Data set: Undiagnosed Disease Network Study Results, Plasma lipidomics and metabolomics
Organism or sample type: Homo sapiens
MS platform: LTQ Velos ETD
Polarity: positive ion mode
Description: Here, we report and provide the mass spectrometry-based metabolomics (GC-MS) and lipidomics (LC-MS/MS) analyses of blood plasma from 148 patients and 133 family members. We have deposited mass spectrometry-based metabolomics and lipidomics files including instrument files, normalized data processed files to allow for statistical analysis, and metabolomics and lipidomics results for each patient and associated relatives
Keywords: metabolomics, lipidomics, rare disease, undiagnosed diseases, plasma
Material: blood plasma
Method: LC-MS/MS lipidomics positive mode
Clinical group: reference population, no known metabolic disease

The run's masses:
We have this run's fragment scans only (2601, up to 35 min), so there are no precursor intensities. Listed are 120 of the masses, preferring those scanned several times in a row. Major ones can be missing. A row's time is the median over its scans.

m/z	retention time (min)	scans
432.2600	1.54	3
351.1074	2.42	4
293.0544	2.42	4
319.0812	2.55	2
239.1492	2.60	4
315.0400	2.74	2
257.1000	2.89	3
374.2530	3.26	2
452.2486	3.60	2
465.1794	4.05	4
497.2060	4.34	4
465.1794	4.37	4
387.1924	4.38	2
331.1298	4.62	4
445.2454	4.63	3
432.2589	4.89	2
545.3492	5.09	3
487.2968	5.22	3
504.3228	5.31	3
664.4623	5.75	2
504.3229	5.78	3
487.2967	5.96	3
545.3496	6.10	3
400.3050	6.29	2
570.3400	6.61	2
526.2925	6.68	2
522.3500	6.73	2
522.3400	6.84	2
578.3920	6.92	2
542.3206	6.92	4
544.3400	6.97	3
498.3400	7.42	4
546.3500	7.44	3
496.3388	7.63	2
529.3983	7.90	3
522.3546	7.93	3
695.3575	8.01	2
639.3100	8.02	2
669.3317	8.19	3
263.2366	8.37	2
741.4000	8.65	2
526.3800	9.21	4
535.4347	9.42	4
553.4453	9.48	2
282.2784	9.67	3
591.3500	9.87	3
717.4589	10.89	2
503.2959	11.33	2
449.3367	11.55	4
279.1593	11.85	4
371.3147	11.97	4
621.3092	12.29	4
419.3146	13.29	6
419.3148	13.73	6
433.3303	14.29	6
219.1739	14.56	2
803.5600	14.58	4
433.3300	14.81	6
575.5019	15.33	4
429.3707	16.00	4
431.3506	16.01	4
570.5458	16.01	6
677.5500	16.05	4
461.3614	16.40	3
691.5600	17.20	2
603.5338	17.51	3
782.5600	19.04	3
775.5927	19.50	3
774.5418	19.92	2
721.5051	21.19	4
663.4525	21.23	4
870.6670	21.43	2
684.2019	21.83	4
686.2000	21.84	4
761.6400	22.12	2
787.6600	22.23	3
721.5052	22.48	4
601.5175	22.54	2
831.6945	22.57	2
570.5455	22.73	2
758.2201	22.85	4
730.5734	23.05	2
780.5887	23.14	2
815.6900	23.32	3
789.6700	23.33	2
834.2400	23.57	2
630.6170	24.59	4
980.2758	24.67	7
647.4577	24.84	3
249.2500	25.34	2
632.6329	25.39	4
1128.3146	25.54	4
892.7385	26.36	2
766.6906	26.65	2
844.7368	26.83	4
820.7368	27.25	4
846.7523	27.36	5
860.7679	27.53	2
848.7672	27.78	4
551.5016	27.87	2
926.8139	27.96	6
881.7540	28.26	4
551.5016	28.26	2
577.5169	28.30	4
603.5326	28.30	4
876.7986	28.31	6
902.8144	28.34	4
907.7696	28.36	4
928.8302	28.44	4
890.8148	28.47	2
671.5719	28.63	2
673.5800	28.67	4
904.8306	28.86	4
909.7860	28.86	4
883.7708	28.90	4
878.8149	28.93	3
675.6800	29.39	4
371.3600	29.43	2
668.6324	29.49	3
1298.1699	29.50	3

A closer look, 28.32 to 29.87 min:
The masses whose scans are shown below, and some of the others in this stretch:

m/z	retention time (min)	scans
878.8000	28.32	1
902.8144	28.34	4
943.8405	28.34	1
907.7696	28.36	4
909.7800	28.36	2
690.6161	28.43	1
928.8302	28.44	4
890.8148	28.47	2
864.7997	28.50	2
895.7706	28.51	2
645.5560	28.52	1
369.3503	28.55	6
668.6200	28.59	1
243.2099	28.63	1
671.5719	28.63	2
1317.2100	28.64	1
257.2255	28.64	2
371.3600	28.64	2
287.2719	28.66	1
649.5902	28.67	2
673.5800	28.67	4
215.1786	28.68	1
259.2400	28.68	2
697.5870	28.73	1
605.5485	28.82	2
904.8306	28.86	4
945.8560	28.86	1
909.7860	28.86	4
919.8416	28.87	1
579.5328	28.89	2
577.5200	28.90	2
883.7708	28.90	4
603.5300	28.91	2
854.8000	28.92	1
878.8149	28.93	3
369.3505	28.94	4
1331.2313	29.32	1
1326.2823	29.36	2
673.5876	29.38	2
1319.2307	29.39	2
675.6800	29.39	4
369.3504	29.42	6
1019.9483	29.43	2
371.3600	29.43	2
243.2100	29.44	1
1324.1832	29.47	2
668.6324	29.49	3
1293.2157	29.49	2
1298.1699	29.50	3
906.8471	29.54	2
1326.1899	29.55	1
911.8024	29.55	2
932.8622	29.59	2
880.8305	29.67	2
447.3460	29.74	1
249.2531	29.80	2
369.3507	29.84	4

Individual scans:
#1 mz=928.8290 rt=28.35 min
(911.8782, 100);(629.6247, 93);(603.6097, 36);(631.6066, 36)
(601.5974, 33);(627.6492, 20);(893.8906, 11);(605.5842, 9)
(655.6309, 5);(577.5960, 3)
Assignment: Best ion formula, uncertain: C59H110NO6+.

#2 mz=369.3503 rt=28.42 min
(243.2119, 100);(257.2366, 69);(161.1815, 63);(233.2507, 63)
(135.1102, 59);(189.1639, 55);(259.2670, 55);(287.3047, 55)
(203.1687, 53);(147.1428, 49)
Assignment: Best ion formula, uncertain: C27H45+. This scan alone may not settle the call. Much of the strong signal is not assigned to this ion.

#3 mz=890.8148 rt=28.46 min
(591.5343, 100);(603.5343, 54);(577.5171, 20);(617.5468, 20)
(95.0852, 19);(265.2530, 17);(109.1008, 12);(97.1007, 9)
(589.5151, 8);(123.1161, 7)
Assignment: [M+NH4]+ of TG 53:2, C56H104O6 (rule-based lipid annotation).
Peak formulas, by exact mass:
- m/z 95.0852 C7H11+
- m/z 97.1007 C7H13+
- m/z 109.1008 C8H13+
- m/z 123.1161 C9H15+
- m/z 265.2530 C18H33O+
- m/z 577.5171 C37H69O4+
- m/z 591.5343 C38H71O4+
- m/z 603.5343 C39H71O4+
- m/z 617.5468 C40H73O4+

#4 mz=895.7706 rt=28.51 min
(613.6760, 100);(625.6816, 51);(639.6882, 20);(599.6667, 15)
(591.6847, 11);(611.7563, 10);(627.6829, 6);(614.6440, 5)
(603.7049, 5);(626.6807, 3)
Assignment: Comes out with scan 3, and the two masses fit one molecule, C56H104O6, as [M+NH4]+ there and [M+Na]+ here. The ion is then C56H104NaO6+.

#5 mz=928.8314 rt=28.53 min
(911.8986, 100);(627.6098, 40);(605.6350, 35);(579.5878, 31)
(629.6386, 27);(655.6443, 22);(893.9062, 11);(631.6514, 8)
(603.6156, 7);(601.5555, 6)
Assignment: Best ion formula, uncertain: C59H110NO6+. This scan alone may not settle the call.

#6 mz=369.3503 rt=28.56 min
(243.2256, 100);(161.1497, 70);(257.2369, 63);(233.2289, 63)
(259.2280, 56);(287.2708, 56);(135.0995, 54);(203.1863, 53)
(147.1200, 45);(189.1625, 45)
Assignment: Composition C27H45+; not identified further. This scan alone may not settle the call. Much of the strong signal is not assigned to this ion.

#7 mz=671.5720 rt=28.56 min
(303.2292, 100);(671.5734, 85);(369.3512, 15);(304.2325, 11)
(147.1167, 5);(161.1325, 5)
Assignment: Tentatively the lipid CE 18:2 (C45H76O2, [M+Na]+). Confidence 0.58.
Peak formulas, by exact mass:
- m/z 147.1167 C11H15+
- m/z 161.1325 C12H17+
- m/z 303.2292 C18H32NaO2+
- m/z 369.3512 C27H45+
- m/z 671.5734 C45H76NaO2+ precursor

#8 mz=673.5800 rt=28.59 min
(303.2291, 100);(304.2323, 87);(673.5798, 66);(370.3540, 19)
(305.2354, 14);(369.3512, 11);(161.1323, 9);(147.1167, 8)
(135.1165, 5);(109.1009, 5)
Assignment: Best ion formula, uncertain: C45H76NaO2+. What was isolated is the M+2 isotope of that ion.

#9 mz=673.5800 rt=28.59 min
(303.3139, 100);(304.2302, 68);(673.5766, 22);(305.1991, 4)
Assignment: Best ion formula, uncertain: C45H76NaO2+. What was isolated is the M+2 isotope of that ion.

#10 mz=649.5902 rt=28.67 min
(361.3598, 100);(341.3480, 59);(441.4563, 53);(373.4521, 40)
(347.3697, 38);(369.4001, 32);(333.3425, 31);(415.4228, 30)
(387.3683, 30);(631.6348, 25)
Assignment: Appears at about the same time as scan 7, and the two masses fit one molecule, C45H76O2, as [M+Na]+ there and [M+H]+ here. That would make the ion C45H77O2+.

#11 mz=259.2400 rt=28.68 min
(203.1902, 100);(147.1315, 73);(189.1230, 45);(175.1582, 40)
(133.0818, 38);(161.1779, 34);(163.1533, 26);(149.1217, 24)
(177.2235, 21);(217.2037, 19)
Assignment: Composition C19H31+; not identified further. This scan alone may not settle the call. Much of the strong signal is not assigned to this ion.

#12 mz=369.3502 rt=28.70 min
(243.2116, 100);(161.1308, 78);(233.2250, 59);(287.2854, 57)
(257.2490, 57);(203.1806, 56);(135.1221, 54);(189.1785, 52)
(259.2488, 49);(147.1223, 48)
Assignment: Best ion formula, uncertain: C27H45+. This scan alone may not settle the call. Much of the strong signal is not assigned to this ion.

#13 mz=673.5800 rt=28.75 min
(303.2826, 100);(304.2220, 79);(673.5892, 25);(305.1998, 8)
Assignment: Best ion formula, uncertain: C45H76NaO2+. What was isolated is the M+2 isotope of that ion.

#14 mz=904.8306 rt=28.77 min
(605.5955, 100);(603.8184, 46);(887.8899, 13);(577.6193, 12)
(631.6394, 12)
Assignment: Best ion formula, uncertain: C57H110NO6+.

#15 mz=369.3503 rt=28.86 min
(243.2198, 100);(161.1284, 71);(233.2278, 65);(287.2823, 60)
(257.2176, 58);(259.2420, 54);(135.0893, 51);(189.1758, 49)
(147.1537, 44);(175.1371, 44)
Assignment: Composition C27H45+; not identified further. This scan alone may not settle the call. Much of the strong signal is not assigned to this ion.

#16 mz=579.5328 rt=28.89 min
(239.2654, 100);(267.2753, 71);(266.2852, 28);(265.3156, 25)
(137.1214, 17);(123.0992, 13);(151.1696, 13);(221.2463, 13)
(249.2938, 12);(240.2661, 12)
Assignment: Composition C37H71O4+; not identified further. This scan alone may not settle the call.

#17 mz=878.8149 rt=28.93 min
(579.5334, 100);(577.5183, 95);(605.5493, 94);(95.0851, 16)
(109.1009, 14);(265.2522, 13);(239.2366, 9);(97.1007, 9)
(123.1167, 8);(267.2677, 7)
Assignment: Level 3: TG 52:1 | C55H104O6 | [M+NH4]+.
Peak formulas, by exact mass:
- m/z 95.0851 C7H11+
- m/z 97.1007 C7H13+
- m/z 109.1009 C8H13+
- m/z 123.1167 C9H15+
- m/z 239.2366 C16H31O+
- m/z 265.2522 C18H33O+
- m/z 267.2677 C18H35O+
- m/z 577.5183 C37H69O4+
- m/z 579.5334 C37H71O4+
- m/z 605.5493 C39H73O4+

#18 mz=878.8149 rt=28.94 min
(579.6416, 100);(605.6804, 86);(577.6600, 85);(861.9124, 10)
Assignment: Best ion formula, uncertain: C55H108NO6+. Confidence 0.77.
Peak formulas, by exact mass:
- m/z 579.6416 C40H83O+

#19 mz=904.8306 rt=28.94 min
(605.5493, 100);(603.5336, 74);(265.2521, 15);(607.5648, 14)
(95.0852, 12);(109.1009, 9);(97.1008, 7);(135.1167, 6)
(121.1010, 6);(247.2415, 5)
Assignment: [M+NH4]+ of TG 54:2, C57H106O6 (rule-based lipid annotation).
Peak formulas, by exact mass:
- m/z 95.0852 C7H11+
- m/z 97.1008 C7H13+
- m/z 109.1009 C8H13+
- m/z 121.1010 C9H13+
- m/z 135.1167 C10H15+
- m/z 247.2415 C18H31+
- m/z 265.2521 C18H33O+
- m/z 603.5336 C39H71O4+
- m/z 605.5493 C39H73O4+
- m/z 607.5648 C39H75O4+

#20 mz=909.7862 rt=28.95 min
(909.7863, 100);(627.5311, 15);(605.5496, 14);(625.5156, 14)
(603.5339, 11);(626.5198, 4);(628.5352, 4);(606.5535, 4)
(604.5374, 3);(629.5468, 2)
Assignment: Appears at about the same time as scan 19, and together they fit one molecule, C57H106O6, as [M+NH4]+ there and [M+Na]+ here. That would make the ion C57H106NaO6+.
Peak formulas, by exact mass:
- m/z 603.5339 C39H71O4+
- m/z 605.5496 C39H73O4+
- m/z 625.5156 C39H70NaO4+
- m/z 909.7863 C57H106NaO6+ precursor

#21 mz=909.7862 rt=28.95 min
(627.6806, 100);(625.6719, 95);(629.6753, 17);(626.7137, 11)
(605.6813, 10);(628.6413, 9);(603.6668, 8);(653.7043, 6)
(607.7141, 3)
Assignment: Appears at about the same time as scan 19, and the two masses fit one molecule, C57H106O6, as [M+NH4]+ there and [M+Na]+ here. So this ion is probably C57H106NaO6+.

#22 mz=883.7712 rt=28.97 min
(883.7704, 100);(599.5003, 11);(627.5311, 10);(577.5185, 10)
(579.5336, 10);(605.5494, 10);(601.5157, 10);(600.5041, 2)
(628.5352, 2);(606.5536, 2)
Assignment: Comes out with scan 17, and together they fit one molecule, C55H104O6, as [M+NH4]+ there and [M+Na]+ here. So this ion is probably C55H104NaO6+.
Peak formulas, by exact mass:
- m/z 577.5185 C37H69O4+
- m/z 599.5003 C37H68NaO4+
- m/z 627.5311 C39H72NaO4+
- m/z 883.7704 C55H104NaO6+ precursor

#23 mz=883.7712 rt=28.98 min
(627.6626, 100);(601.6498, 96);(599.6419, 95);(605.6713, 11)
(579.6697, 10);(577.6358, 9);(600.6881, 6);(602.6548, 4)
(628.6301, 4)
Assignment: Comes out with scan 17, and the two masses fit one molecule, C55H104O6, as [M+NH4]+ there and [M+Na]+ here. The ion is then C55H104NaO6+.

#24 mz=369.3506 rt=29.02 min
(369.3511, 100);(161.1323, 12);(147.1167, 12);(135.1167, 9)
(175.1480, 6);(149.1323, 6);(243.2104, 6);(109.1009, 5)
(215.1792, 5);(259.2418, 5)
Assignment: Composition C27H45+; not identified further. Confidence 1.00. Likely class: Steroids and steroid derivatives.
Peak formulas, by exact mass:
- m/z 109.1009 C8H13+
- m/z 135.1167 C10H15+
- m/z 147.1167 C11H15+
- m/z 149.1323 C11H17+
- m/z 161.1323 C12H17+
- m/z 175.1480 C13H19+ loss of C14H26
- m/z 215.1792 C16H23+ loss of C11H22
- m/z 243.2104 C18H27+ loss of C9H18
- m/z 259.2418 C19H31+ loss of C8H14
- m/z 369.3511 C27H45+ precursor

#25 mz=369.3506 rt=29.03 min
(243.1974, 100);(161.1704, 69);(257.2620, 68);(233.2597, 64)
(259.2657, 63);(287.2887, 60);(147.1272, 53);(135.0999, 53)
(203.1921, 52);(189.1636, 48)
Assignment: Composition C27H45+; not identified further. This scan alone may not settle the call. Much of the strong signal is not assigned to this ion.

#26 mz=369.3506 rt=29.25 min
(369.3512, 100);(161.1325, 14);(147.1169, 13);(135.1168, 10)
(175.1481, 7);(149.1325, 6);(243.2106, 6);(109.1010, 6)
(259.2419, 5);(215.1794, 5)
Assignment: Composition C27H45+; not identified further. Confidence 1.00. Likely class: Steroids and steroid derivatives.
Peak formulas, by exact mass:
- m/z 109.1010 C8H13+
- m/z 135.1168 C10H15+
- m/z 147.1169 C11H15+
- m/z 149.1325 C11H17+
- m/z 161.1325 C12H17+
- m/z 175.1481 C13H19+ loss of C14H26
- m/z 215.1794 C16H23+ loss of C11H22
- m/z 243.2106 C18H27+ loss of C9H18
- m/z 259.2419 C19H31+ loss of C8H14
- m/z 369.3512 C27H45+ precursor

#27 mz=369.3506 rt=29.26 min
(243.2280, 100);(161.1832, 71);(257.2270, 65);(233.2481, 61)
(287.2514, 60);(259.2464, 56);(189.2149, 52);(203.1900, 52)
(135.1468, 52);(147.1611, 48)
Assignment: Composition C27H45+; not identified further. This scan alone may not settle the call. Much of the strong signal is not assigned to this ion.

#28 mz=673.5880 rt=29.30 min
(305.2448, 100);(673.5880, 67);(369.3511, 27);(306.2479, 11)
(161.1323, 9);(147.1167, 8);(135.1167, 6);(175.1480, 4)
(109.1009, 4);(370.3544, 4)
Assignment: C45H78NaO2+; most likely C45H78O2 as [M+Na]+. No structure assigned. Confidence 0.97. Likely class: Steroids and steroid derivatives.
Peak formulas, by exact mass:
- m/z 109.1009 C8H13+
- m/z 135.1167 C10H15+
- m/z 147.1167 C11H15+
- m/z 161.1323 C12H17+
- m/z 175.1480 C13H19+
- m/z 305.2448 C18H34NaO2+
- m/z 369.3511 C27H45+
- m/z 673.5880 C45H78NaO2+ precursor

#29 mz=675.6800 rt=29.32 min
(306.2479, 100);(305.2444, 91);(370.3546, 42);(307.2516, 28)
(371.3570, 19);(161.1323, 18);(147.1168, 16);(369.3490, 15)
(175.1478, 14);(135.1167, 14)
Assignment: Low-mass fragments fit 161.1323 C12H17+, 147.1168 C11H15+, 135.1167 C10H15+.

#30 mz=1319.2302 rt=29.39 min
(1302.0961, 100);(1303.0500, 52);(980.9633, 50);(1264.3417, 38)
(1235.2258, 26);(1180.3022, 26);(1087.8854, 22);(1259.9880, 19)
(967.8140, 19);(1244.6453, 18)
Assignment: Best ion formula, uncertain: C90H160NO4+. Another ion of the same compound would help confirm this. Much of the strong signal is not assigned to this ion.

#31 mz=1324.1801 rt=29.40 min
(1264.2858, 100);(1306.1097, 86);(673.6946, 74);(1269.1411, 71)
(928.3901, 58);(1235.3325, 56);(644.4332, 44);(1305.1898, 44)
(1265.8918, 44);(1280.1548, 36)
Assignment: Best ion formula, uncertain: C90H156NaO4+. Another ion of the same compound would help confirm this.

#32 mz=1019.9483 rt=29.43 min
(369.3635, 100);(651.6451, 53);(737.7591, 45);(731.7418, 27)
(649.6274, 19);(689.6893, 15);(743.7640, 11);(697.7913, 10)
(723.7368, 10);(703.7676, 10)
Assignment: Best ion formula, uncertain: C72H123O2+. This scan alone may not settle the call.

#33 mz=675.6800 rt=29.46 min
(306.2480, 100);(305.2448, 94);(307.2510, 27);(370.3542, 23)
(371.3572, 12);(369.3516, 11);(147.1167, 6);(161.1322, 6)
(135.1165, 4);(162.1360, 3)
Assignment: Low-mass fragments fit 161.1322 C12H17+, 147.1167 C11H15+.

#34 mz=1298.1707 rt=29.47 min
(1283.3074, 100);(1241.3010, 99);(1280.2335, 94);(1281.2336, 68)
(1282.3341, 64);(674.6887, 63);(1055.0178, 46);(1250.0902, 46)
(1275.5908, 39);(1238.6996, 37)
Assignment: Best ion formula, uncertain: C90H153O4+. Another ion of the same compound would help confirm this.

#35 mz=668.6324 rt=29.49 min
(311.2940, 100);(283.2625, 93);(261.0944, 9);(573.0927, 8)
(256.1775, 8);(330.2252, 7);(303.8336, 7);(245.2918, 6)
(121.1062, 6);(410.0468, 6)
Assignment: Tentatively the lipid CE 18:1 (C45H78O2, [M+NH4]+). Confidence 0.56.
Peak formulas, by exact mass:
- m/z 283.2625 C18H35O2+
- m/z 311.2940 C20H39O2+

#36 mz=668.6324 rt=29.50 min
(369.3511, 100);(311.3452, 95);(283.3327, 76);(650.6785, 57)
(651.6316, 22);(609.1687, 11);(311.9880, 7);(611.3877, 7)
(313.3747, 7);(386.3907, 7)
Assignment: Composition C45H82NO2+; not identified further. Much of the strong signal is not assigned to this ion.

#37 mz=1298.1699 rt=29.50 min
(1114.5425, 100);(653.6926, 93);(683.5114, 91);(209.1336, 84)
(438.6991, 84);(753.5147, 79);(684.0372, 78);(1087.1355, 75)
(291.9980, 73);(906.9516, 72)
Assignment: Best ion formula, uncertain: C90H153O4+. Another ion of the same compound would help confirm this.

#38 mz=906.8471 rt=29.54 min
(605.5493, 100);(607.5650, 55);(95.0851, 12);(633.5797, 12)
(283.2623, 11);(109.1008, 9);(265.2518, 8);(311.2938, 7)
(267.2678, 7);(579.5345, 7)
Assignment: triacylglycerol; TG 54:1; C57H108O6; [M+NH4]+. Sum composition; the individual chains are not resolved.
Peak formulas, by exact mass:
- m/z 95.0851 C7H11+
- m/z 109.1008 C8H13+
- m/z 265.2518 C18H33O+
- m/z 267.2678 C18H35O+
- m/z 283.2623 C18H35O2+
- m/z 311.2938 C20H39O2+
- m/z 579.5345 C37H71O4+
- m/z 605.5493 C39H73O4+
- m/z 607.5650 C39H75O4+
- m/z 633.5797 C41H77O4+

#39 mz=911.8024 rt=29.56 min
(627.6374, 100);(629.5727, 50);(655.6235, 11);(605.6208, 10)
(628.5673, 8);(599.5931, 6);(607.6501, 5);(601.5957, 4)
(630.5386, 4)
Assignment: Appears at about the same time as scan 38, and the two masses fit one molecule, C57H108O6, as [M+NH4]+ there and [M+Na]+ here. Going by this scan only: Best ion formula, uncertain: C59H107O6+. This scan alone may not settle the call.

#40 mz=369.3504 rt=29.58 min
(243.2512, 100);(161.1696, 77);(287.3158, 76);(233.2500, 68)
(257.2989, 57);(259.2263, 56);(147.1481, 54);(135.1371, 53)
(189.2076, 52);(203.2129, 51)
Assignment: Composition C27H45+; not identified further. This scan alone may not settle the call. Much of the strong signal is not assigned to this ion.

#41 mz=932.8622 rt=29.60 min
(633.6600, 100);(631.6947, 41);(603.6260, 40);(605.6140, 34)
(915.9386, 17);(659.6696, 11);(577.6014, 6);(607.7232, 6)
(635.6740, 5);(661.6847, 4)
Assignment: Best ion formula, uncertain: C59H114NO6+.

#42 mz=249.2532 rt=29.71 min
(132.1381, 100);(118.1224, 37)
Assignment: Low-mass fragments fit 132.1381 C7H18NO+, 118.1224 C6H16NO+.

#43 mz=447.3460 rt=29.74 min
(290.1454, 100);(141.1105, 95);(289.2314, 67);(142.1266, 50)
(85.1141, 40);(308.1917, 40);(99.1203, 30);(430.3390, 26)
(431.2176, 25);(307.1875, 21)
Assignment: Best ion formula, uncertain: C28H47O4+. This scan alone may not settle the call. Much of the strong signal is not assigned to this ion.

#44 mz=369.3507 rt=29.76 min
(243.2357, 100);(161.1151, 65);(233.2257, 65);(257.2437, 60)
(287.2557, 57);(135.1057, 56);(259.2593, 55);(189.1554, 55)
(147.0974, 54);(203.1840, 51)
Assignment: Composition C27H45+; not identified further. This scan alone may not settle the call. Much of the strong signal is not assigned to this ion.

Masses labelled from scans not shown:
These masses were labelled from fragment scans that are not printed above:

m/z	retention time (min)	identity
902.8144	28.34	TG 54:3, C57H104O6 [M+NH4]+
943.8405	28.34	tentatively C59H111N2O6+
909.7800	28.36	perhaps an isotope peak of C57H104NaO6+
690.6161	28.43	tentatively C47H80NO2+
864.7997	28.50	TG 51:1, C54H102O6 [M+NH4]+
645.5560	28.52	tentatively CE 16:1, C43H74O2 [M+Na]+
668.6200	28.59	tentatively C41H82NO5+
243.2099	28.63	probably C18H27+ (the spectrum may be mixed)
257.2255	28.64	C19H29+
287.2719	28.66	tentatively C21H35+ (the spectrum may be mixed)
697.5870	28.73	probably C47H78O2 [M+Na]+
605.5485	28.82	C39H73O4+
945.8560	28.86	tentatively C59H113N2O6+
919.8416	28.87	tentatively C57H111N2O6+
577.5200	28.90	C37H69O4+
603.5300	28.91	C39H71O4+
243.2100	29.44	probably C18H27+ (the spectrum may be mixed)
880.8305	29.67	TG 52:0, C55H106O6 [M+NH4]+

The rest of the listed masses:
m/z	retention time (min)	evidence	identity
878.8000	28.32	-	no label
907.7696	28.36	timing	probably [M+Na]+ of the molecule that gives 902.8144 (TG 54:3)
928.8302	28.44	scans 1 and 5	tentatively C59H110NO6+
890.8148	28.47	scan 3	TG 53:2, C56H104O6 [M+NH4]+
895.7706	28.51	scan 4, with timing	probably [M+Na]+ of the molecule that gives 890.8148 (TG 53:2)
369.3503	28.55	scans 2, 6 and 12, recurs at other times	tentatively C27H45+ (the spectrum may be mixed) (perhaps background, or a peak's tail)
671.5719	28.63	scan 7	tentatively CE 18:2, C45H76O2 [M+Na]+
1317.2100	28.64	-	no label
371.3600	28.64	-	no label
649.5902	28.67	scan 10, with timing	probably [M+H]+ of the molecule that gives 671.5719 (tentatively CE 18:2)
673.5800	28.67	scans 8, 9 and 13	perhaps an isotope peak of C45H76NaO2+
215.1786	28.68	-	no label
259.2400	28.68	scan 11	probably C19H31+ (the spectrum may be mixed)
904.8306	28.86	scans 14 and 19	TG 54:2, C57H106O6 [M+NH4]+
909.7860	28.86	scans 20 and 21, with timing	probably [M+Na]+ of the molecule that gives 904.8306 (TG 54:2)
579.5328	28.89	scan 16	probably C37H71O4+
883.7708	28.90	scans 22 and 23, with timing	probably [M+Na]+ of the molecule that gives 878.8149 (TG 52:1)
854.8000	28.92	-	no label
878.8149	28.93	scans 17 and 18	TG 52:1, C55H104O6 [M+NH4]+
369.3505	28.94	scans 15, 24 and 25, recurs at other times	probably C27H45+ (the spectrum may be mixed) (perhaps background, or a peak's tail)
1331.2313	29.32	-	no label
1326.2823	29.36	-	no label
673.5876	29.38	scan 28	probably C45H78O2 [M+Na]+
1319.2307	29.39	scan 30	tentatively C90H160NO4+ (the spectrum may be mixed)
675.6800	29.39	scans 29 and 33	no label
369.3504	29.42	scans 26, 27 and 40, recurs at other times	C27H45+ (perhaps background, or a peak's tail)
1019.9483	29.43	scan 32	tentatively C72H123O2+
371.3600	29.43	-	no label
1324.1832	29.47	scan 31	tentatively C90H156NaO4+
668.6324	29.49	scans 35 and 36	tentatively CE 18:1, C45H78O2 [M+NH4]+
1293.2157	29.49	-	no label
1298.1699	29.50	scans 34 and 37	tentatively C90H153O4+
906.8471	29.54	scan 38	TG 54:1, C57H108O6 [M+NH4]+
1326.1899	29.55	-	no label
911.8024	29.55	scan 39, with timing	tentatively C59H107O6+, though it may just be [M+Na]+ of the molecule that gives 906.8471 (TG 54:1)
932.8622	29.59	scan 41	tentatively C59H114NO6+
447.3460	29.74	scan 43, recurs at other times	tentatively C28H47O4+ (the spectrum may be mixed) (perhaps background, or a peak's tail)
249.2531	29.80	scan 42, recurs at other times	no label (perhaps background, or a peak's tail)
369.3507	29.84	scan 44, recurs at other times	probably C27H45+ (the spectrum may be mixed) (perhaps background, or a peak's tail)

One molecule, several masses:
- At 28.34 min, 2 masses probably come from one molecule, TG 54:3 (C57H104O6): 902.8144 [M+NH4]+ and 907.7696 [M+Na]+.
- At 28.47 min, 2 masses probably come from one molecule, TG 53:2 (C56H104O6): 890.8148 [M+NH4]+ and 895.7706 [M+Na]+.
- At 28.63 min, 2 masses probably come from one molecule, tentatively CE 18:2 (C45H76O2): 671.5719 [M+Na]+ and 649.5902 [M+H]+.
- At 28.86 min, 2 masses probably come from one molecule, TG 54:2 (C57H106O6): 904.8306 [M+NH4]+ and 909.7860 [M+Na]+.
- At 28.93 min, 2 masses probably come from one molecule, TG 52:1 (C55H104O6): 878.8149 [M+NH4]+ and 883.7708 [M+Na]+.